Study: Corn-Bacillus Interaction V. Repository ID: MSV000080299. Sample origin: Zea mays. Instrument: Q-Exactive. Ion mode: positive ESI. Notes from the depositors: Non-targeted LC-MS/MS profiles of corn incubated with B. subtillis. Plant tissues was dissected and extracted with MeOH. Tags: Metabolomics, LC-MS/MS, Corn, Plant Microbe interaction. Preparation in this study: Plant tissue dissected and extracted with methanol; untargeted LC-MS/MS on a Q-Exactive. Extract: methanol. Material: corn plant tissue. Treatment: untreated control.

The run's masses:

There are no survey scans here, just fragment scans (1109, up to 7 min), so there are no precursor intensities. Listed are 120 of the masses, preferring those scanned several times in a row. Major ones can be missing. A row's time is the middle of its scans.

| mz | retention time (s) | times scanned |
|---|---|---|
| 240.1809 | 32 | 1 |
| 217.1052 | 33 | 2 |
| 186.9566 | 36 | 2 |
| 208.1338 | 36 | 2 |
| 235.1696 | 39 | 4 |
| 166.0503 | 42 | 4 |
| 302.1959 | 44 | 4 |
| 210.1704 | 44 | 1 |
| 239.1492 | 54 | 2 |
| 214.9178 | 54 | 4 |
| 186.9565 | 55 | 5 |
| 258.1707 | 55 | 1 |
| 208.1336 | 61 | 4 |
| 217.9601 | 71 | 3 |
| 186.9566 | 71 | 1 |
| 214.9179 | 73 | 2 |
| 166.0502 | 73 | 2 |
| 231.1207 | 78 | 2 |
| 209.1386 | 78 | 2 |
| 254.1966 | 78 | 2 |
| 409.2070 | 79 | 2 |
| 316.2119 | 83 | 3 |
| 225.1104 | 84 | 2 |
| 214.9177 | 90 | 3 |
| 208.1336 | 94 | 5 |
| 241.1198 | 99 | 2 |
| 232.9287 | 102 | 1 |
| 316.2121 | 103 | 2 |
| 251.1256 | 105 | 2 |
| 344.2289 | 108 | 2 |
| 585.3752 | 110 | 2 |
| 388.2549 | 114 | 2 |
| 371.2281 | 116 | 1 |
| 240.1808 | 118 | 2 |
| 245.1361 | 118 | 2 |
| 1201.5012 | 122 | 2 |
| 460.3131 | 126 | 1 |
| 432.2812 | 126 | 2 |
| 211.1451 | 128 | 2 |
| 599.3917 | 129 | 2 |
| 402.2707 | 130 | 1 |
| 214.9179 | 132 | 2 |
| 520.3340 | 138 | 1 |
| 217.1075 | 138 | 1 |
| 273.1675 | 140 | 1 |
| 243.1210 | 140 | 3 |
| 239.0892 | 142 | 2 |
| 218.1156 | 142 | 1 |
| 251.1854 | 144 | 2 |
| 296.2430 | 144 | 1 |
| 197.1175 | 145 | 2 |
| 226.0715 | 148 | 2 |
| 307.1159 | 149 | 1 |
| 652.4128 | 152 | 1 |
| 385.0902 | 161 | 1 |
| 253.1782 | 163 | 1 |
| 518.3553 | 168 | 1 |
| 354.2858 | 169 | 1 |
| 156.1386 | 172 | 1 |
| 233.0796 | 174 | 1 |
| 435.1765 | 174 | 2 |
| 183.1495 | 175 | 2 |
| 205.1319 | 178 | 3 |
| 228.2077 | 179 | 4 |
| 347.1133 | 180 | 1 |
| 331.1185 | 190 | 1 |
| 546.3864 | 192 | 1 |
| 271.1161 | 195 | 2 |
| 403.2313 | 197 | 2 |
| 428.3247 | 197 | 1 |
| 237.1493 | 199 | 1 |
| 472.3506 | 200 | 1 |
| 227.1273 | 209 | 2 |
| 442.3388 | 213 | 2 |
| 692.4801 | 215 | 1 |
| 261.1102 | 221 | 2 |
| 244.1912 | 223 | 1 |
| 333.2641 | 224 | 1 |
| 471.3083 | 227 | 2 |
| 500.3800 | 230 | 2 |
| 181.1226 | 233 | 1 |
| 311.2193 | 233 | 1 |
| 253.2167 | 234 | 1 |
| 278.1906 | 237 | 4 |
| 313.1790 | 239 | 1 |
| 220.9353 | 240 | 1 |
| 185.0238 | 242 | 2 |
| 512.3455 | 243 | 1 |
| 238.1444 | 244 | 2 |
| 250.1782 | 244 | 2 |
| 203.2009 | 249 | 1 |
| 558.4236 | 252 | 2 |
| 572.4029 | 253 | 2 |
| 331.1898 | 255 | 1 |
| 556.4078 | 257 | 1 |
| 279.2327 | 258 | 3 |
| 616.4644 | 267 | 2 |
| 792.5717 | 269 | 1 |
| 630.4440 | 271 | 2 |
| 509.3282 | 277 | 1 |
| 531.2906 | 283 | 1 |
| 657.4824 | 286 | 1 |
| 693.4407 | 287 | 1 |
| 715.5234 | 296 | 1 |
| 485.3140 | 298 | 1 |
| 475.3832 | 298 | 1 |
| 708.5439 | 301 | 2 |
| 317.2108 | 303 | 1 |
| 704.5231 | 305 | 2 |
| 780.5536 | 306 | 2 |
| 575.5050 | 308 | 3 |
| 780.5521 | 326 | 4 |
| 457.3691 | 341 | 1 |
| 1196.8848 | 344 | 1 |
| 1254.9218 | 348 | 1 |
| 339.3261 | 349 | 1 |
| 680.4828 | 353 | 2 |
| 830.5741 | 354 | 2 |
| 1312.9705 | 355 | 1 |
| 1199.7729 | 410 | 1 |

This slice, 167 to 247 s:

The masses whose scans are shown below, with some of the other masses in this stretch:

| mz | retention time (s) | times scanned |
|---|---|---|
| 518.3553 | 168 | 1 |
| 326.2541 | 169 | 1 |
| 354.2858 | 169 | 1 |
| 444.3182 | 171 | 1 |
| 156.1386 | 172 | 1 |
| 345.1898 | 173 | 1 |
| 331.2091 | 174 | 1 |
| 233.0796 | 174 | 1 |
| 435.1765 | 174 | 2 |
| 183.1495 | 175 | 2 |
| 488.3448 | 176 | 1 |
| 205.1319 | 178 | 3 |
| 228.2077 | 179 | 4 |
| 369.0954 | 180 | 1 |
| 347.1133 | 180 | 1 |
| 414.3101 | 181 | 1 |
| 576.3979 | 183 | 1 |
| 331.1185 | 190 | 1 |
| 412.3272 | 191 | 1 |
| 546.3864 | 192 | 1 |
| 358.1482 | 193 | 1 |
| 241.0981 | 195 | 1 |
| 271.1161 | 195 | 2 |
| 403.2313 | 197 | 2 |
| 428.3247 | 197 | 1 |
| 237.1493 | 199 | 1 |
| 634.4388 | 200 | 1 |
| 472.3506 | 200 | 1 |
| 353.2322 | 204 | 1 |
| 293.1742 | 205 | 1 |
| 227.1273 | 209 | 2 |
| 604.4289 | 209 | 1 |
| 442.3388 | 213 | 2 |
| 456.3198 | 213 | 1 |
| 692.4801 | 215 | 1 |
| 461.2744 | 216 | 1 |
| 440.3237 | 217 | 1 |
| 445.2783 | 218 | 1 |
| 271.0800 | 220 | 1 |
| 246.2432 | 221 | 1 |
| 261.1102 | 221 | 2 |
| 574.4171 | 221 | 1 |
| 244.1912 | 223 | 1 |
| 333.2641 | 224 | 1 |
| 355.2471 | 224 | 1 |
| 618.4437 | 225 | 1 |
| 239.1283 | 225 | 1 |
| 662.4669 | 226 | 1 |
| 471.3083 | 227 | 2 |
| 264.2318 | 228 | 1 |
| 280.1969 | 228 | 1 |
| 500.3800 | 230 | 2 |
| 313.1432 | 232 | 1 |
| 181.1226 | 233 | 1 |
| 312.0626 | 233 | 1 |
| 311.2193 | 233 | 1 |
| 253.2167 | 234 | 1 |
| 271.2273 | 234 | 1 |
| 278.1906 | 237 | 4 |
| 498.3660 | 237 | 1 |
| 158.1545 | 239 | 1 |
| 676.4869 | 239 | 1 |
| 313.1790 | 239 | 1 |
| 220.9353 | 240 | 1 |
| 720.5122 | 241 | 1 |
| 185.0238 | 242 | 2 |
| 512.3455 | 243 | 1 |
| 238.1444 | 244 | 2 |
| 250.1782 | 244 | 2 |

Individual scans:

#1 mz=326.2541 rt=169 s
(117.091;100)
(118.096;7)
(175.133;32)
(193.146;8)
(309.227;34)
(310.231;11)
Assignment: [M+NH4]+ of C15H32O6; a weak lead is PPG (5), CC(O)COC(C)COC(C)COC(C)COC(C)CO or something close to it. Estimated probability 0.56. Class: Organooxygen compounds.
Candidates for C15H32O6 [M+NH4]+, with the chance of each: PPG (5), CC(O)COC(C)COC(C)COC(C)COC(C)CO 0.33 | OCCCOCCCOCCCOCCCOCCCO 0.22 | CC(O)COCC(C)OCC(C)OCC(C)OCC(C)O (in silico) 0.06 | CC(O)COC(C)COCC(C)OCC(C)OCC(C)O 0.04 | CC(O)COCC(C)OC(C)COCC(C)OC(C)CO 0.03 | not listed 0.32
Annotated peaks: 309.227 C15H33O6+ | 175.133 C9H19O3+ | 117.091 C6H13O2+

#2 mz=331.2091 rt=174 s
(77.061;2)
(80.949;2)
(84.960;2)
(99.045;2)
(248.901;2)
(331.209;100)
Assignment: Appears at about the same time as scan 1, and the two masses fit one molecule, C15H32O6, as [M+NH4]+ there and [M+Na]+ here. The ion is then C15H32NaO6+.

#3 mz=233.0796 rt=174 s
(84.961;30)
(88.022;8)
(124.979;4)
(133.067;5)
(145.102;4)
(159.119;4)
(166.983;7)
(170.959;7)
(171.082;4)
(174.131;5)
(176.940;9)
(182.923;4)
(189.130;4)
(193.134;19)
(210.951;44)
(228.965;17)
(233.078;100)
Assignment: Reads as inorganic or metal-containing ion. This scan alone may not settle the call. Estimated probability 0.78.

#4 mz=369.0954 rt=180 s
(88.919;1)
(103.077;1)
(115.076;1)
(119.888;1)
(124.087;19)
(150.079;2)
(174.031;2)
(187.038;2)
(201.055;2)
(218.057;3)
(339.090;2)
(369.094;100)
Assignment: Ion formula C18H18NaO7+; adduct and structure open. Another ion of the same compound would help confirm this.

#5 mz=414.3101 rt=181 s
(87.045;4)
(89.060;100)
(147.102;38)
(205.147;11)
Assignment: Fragments with one fitting formula: 147.102 C7H15O3+, 89.060 C4H9O2+. No formula scored well. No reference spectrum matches.

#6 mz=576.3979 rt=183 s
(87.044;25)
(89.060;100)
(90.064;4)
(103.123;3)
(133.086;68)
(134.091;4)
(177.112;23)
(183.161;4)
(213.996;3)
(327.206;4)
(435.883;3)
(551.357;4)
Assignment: Likely formula C26H54O12 ([M+NH4]+, ion C26H58NO12+). Estimated probability 0.84.
Candidates for C26H54O12 [M+NH4]+, with the chance of each: CCCCOCCOCCOCCOCCOCCOCCOCCOCCOCCOCCOCCO 0.20 | CC(C)(C)OCCOCCOCCOCCOCCOCCOCCOCCOCCOCCOCCO (in silico) 0.04 | not listed 0.76
Annotated peaks: 177.112 C8H17O4+ | 133.086 C6H13O3+ | 89.060 C4H9O2+ | 87.044 C4H7O2+

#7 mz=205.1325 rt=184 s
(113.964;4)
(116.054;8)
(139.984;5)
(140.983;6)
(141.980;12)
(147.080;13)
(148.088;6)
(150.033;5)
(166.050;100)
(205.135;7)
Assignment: Best ion formula, uncertain: C10H18N2NaO+. This scan alone may not settle the call. Some main peaks are unassigned, so the spectrum may be mixed.

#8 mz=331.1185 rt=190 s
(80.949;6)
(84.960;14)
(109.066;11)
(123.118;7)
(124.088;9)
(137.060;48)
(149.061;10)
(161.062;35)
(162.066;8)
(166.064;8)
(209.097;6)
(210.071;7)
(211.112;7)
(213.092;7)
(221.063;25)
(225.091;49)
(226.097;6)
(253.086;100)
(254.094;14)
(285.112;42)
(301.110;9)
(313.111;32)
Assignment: Ion formula C18H19O6+; adduct and structure open. This scan alone may not settle the call. Estimated probability 0.98.
Annotated peaks: 285.112 C17H17O4+ | 254.094 C16H14O3+• | 253.086 C16H13O3+ | 225.091 C15H13O2+ | 211.112 C15H15O+ | 209.097 C15H13O+ | 137.060 C8H9O2+

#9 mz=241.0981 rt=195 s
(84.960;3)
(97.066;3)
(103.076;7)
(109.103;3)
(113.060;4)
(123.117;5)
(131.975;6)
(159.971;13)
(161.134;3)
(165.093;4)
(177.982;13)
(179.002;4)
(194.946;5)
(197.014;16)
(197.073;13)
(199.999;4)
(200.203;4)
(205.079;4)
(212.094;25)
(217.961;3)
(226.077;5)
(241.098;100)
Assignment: Fragments with one fitting formula: 123.117 C9H15+, 113.060 C6H9O2+. No formula scored well. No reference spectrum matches.

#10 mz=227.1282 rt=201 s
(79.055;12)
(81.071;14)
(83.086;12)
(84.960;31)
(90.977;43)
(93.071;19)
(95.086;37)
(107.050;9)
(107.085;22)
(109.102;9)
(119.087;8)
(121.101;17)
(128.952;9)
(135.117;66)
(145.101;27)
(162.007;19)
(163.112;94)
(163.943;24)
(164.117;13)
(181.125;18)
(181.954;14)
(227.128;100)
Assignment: Likely formula C12H18O4 ([M+H]+, ion C12H19O4+). This scan alone may not settle the call. Estimated probability 0.76.
Annotated peaks: 227.128 C12H19O4+ (precursor) | 163.112 C11H15O+ | 145.101 C11H13+ | 135.117 C10H15+ | 121.101 C9H13+ | 107.085 C8H11+ | 107.050 C7H7O+ | 95.086 C7H11+ | 93.071 C7H9+ | 83.086 C6H11+ | 81.071 C6H9+ | 79.055 C6H7+

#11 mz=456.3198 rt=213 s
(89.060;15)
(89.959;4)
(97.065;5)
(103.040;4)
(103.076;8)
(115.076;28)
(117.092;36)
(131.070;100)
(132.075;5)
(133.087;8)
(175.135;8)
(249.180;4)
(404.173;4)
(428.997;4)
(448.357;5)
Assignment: Fragments with one fitting formula: 131.070 C6H11O3+, 115.076 C6H11O2+, 103.076 C5H11O2+, 97.065 C6H9O+, 89.060 C4H9O2+. No formula scored well. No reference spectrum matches.

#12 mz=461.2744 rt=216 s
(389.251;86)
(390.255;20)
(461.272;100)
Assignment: [M+Na]+ of C21H42O9; a weak lead is CCCCCCOCCOCCOCCOCCOCCOCCOCCC(=O)O or something close to it. Estimated probability 0.51. Class: Carboxylic acids and derivatives.
Candidates for C21H42O9 [M+Na]+, with the chance of each: CCCCCCOCCOCCOCCOCCOCCOCCOCCC(=O)O 0.38 | CC(O)COC(C)COC(C)COC(C)COC(C)COC(C)COCCC(=O)O 0.17 | CC(O)COC(C)COC(C)COC(C)COC(C)COC(C)COC(C)C(=O)O (in silico) 0.03 | not listed 0.42
Annotated peaks: 461.272 C21H42NaO9+ (precursor) | 389.251 C18H38NaO7+

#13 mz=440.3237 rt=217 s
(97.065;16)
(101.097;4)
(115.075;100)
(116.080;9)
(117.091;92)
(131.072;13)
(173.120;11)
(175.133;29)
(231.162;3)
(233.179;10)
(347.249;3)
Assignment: Likely formula C21H42O8 ([M+NH4]+, ion C21H46NO8+). This scan alone may not settle the call. Estimated probability 0.88.
Candidates for C21H42O8 [M+NH4]+, with the chance of each: CC(O)COC(C)COC(C)COC(C)COC(C)COC(C)COCC1CO1 (in silico) 0.10 | not listed 0.90
Annotated peaks: 175.133 C9H19O3+ | 173.120 C12H15N+• | 117.091 C6H13O2+ | 115.075 C6H11O2+ | 101.097 C6H13O+ | 97.065 C6H9O+

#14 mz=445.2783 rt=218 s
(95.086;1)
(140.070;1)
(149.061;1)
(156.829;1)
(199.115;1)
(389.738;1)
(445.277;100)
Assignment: Appears at about the same time as scan 13, and together they fit one molecule, C21H42O8, as [M+NH4]+ there and [M+Na]+ here. So this ion is probably C21H42NaO8+.

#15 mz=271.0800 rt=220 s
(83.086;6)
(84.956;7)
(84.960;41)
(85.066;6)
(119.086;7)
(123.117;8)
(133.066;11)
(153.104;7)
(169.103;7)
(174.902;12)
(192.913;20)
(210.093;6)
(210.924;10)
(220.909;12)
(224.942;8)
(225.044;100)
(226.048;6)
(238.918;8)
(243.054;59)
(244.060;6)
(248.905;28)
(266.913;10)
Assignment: Fragments with one fitting formula: 119.086 C9H11+. No formula scored well. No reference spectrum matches.

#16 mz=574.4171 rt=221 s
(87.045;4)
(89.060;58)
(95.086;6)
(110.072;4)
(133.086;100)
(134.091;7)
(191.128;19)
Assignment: Likely formula C27H56O11 ([M+NH4]+, ion C27H60NO11+). Estimated probability 0.88.
Candidates for C27H56O11 [M+NH4]+, with the chance of each: CC(CO)OCC(C)OCC(C)OCC(C)OCC(C)OCC(C)OCC(C)OCCOCCOCCO (in silico) 0.14 | not listed 0.86
Annotated peaks: 191.128 C9H19O4+ | 133.086 C6H13O3+ | 95.086 C7H11+ | 89.060 C4H9O2+

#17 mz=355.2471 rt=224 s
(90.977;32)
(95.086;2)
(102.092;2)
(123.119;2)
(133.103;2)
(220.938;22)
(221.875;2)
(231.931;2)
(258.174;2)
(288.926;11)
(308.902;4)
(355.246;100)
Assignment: Fragments with one fitting formula: 102.092 C5H12NO+, 95.086 C7H11+. No formula scored well. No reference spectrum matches.

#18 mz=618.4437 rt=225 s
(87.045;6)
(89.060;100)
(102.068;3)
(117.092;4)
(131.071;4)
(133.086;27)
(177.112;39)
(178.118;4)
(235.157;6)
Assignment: Likely formula C29H60O12 ([M+NH4]+, ion C29H64NO12+). Estimated probability 0.89.
Candidates for C29H60O12 [M+NH4]+, with the chance of each: CC(CO)OCC(C)OCC(C)OCC(C)OCC(C)OCC(C)OCC(C)OCCOCCOCCOCCO (in silico) 0.10 | not listed 0.90
Annotated peaks: 177.112 C8H17O4+ | 133.086 C6H13O3+ | 131.071 C6H11O3+ | 89.060 C4H9O2+ | 87.045 C4H7O2+

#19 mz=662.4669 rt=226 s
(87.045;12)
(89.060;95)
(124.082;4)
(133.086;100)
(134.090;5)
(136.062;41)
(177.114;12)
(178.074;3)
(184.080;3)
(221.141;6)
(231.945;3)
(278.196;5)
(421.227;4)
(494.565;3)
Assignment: Likely formula C31H64O13 ([M+NH4]+, ion C31H68NO13+). Estimated probability 0.73.
Candidates for C31H64O13 [M+NH4]+, with the chance of each: CCCCCCCOCCOCCOCCOCCOCCOCCOCCOCCOCCOCCOCCOCCO 0.19 | CC(CO)OCC(C)OCC(C)OCC(C)OCC(C)OCC(C)OCC(C)OCCOCCOCCOCCOCCO (in silico) 0.07 | not listed 0.74
Annotated peaks: 278.196 C13H28NO5+ | 177.114 C11H15NO+• | 133.086 C6H13O3+ | 89.060 C4H9O2+ | 87.045 C4H7O2+

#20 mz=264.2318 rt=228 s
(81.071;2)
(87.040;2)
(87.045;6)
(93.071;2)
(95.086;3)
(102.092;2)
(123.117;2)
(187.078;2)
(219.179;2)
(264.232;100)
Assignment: Best ion formula, uncertain: C17H30NO+. This scan alone may not settle the call.

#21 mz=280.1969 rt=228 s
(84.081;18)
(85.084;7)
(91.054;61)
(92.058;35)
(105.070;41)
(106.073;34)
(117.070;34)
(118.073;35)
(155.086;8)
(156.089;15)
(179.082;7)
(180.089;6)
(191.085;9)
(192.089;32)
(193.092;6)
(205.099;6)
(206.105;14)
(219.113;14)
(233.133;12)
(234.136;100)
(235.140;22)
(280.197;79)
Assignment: No formula scored well. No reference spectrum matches.

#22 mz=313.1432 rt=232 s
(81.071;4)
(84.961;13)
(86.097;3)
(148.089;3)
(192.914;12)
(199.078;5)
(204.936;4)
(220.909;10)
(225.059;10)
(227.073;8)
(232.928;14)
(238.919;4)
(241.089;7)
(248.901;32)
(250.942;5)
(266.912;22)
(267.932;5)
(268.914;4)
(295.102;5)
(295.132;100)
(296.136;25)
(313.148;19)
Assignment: Best ion formula, uncertain: C19H21O4+. This scan alone may not settle the call. Some main peaks are unassigned, so the spectrum may be mixed.

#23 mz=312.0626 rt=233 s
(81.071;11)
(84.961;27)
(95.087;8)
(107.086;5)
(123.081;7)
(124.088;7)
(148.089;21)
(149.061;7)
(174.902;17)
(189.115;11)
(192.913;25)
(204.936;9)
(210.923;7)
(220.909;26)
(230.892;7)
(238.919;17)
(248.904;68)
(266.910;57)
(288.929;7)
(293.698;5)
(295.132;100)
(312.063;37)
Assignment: Best ion formula, uncertain: C18H11NNaO3+. Another ion of the same compound would help confirm this. Some main peaks are unassigned, so the spectrum may be mixed.

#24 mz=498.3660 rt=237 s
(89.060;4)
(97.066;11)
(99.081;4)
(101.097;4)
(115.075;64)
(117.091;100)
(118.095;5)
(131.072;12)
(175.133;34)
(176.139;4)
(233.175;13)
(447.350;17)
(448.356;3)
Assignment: Likely formula C24H48O9 ([M+NH4]+, ion C24H52NO9+). Estimated probability 0.75.
Annotated peaks: 233.175 C12H25O4+ | 175.133 C9H19O3+ | 117.091 C6H13O2+ | 115.075 C6H11O2+ | 101.097 C6H13O+ | 97.066 C6H9O+ | 89.060 C4H9O2+

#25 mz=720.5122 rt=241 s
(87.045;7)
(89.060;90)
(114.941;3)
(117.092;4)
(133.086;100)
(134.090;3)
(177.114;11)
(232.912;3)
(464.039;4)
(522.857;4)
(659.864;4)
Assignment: Fragments with one fitting formula: 133.086 C6H13O3+, 89.060 C4H9O2+, 87.045 C4H7O2+. No formula scored well. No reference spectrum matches.

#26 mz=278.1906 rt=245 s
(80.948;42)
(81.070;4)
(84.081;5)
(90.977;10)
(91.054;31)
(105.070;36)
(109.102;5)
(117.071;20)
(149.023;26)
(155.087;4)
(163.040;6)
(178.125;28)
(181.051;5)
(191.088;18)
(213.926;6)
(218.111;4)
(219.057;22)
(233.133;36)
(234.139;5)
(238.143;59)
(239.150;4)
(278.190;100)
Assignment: Ion formula C20H24N+; adduct and structure open.

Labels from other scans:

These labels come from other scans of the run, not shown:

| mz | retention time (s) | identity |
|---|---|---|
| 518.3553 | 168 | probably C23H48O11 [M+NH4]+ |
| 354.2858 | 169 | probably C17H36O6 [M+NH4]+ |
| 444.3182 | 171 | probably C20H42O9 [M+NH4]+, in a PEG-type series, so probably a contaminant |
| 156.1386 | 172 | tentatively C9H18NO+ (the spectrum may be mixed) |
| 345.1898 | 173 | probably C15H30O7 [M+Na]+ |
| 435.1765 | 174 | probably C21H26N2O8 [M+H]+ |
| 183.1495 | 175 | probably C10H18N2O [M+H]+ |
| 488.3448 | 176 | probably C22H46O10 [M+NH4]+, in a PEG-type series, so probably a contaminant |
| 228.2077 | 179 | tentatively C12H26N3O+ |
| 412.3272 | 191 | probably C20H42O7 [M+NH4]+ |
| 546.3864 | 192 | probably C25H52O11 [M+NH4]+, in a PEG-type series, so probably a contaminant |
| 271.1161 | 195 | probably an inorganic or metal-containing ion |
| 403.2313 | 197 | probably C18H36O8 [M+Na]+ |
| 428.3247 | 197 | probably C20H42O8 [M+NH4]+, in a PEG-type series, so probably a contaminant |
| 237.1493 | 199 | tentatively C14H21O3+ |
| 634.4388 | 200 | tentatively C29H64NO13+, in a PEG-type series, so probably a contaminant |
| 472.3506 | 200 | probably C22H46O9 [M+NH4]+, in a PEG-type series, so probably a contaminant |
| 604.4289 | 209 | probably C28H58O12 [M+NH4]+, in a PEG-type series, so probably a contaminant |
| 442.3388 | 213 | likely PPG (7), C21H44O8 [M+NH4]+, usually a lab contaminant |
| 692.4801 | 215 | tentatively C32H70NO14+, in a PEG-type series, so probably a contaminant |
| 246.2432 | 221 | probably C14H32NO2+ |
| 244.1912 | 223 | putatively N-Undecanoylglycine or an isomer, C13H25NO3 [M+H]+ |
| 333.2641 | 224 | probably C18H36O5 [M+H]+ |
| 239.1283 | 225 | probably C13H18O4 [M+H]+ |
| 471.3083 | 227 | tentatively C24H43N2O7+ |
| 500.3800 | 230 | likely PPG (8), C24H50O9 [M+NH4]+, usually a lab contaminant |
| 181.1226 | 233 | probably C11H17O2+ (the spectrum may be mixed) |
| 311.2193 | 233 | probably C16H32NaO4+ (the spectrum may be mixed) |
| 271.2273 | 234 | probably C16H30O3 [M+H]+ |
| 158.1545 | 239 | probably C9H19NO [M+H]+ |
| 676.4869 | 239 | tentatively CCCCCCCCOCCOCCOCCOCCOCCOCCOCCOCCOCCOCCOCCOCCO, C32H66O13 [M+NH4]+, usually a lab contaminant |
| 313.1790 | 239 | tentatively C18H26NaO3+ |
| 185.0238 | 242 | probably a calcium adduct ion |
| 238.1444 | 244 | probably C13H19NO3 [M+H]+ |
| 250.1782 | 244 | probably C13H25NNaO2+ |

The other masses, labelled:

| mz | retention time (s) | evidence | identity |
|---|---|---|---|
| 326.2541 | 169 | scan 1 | tentatively PPG (5) or an isomer, C15H32O6 [M+NH4]+, usually a lab contaminant |
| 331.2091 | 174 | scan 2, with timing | probably [M+Na]+ of the molecule that gives 326.2541 (tentatively PPG (5) or an isomer), usually a lab contaminant |
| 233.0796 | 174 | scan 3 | probably an inorganic or metal-containing ion |
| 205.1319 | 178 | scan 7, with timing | probably [M+Na]+ of the molecule that gives 183.1495 (C10H18N2O) |
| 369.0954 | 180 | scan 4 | probably C18H18NaO7+ |
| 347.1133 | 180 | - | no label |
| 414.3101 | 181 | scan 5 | no label |
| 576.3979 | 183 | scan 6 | probably C26H54O12 [M+NH4]+, in a PEG-type series, so probably a contaminant |
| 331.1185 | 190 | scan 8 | probably C18H19O6+ |
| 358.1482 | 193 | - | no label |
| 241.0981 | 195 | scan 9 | no label |
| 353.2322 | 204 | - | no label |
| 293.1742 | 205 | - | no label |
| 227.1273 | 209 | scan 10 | probably C12H18O4 [M+H]+ |
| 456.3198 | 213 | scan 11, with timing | probably [M+NH4]+ of the molecule that gives 461.2744 (tentatively CCCCCCOCCOCCOCCOCCOCCOCCOCCC(=O)O or an isomer), usually a lab contaminant |
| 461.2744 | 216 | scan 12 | tentatively CCCCCCOCCOCCOCCOCCOCCOCCOCCC(=O)O or an isomer, C21H42O9 [M+Na]+, usually a lab contaminant |
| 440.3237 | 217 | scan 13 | probably C21H42O8 [M+NH4]+ |
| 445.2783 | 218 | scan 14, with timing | probably [M+Na]+ of the molecule that gives 440.3237 (C21H42O8) |
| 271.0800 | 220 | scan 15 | no label |
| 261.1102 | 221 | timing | probably [M+Na]+ of the molecule that gives 239.1283 (C13H18O4) |
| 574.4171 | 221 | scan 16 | probably C27H56O11 [M+NH4]+ |
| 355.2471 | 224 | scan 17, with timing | probably [M+Na]+ of the molecule that gives 333.2641 (C18H36O5) |
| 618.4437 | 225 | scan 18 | probably C29H60O12 [M+NH4]+ |
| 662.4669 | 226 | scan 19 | probably C31H64O13 [M+NH4]+ |
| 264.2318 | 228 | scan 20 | tentatively C17H30NO+ |
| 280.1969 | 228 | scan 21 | no label |
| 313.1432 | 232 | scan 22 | tentatively C19H21O4+ (the spectrum may be mixed) |
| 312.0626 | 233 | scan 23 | tentatively C18H11NNaO3+ (the spectrum may be mixed) |
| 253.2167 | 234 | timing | probably [M+H-H2O]+ of the molecule that gives 271.2273 (C16H30O3) |
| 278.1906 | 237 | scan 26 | probably C20H24N+ |
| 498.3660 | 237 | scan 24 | probably C24H48O9 [M+NH4]+ |
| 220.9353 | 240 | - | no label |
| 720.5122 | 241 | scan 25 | no label |
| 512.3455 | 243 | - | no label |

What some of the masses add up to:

- At 169 s, 2 masses probably come from one molecule, tentatively PPG (5) or an isomer (C15H32O6), usually a lab contaminant: 326.2541 [M+NH4]+ and 331.2091 [M+Na]+.
- At 175 s, 2 masses probably come from one molecule, C10H18N2O: 183.1495 [M+H]+ and 205.1319 [M+Na]+.
- At 216 s, 2 masses probably come from one molecule, tentatively CCCCCCOCCOCCOCCOCCOCCOCCOCCC(=O)O or an isomer (C21H42O9), usually a lab contaminant: 461.2744 [M+Na]+ and 456.3198 [M+NH4]+.
- At 217 s, 2 masses probably come from one molecule, C21H42O8: 440.3237 [M+NH4]+ and 445.2783 [M+Na]+.
- At 224 s, 2 masses probably come from one molecule, C18H36O5: 333.2641 [M+H]+ and 355.2471 [M+Na]+.
- At 225 s, 2 masses probably come from one molecule, C13H18O4: 239.1283 [M+H]+ and 261.1102 [M+Na]+.
- At 234 s, 2 masses probably come from one molecule, C16H30O3: 271.2273 [M+H]+ and 253.2167 [M+H-H2O]+.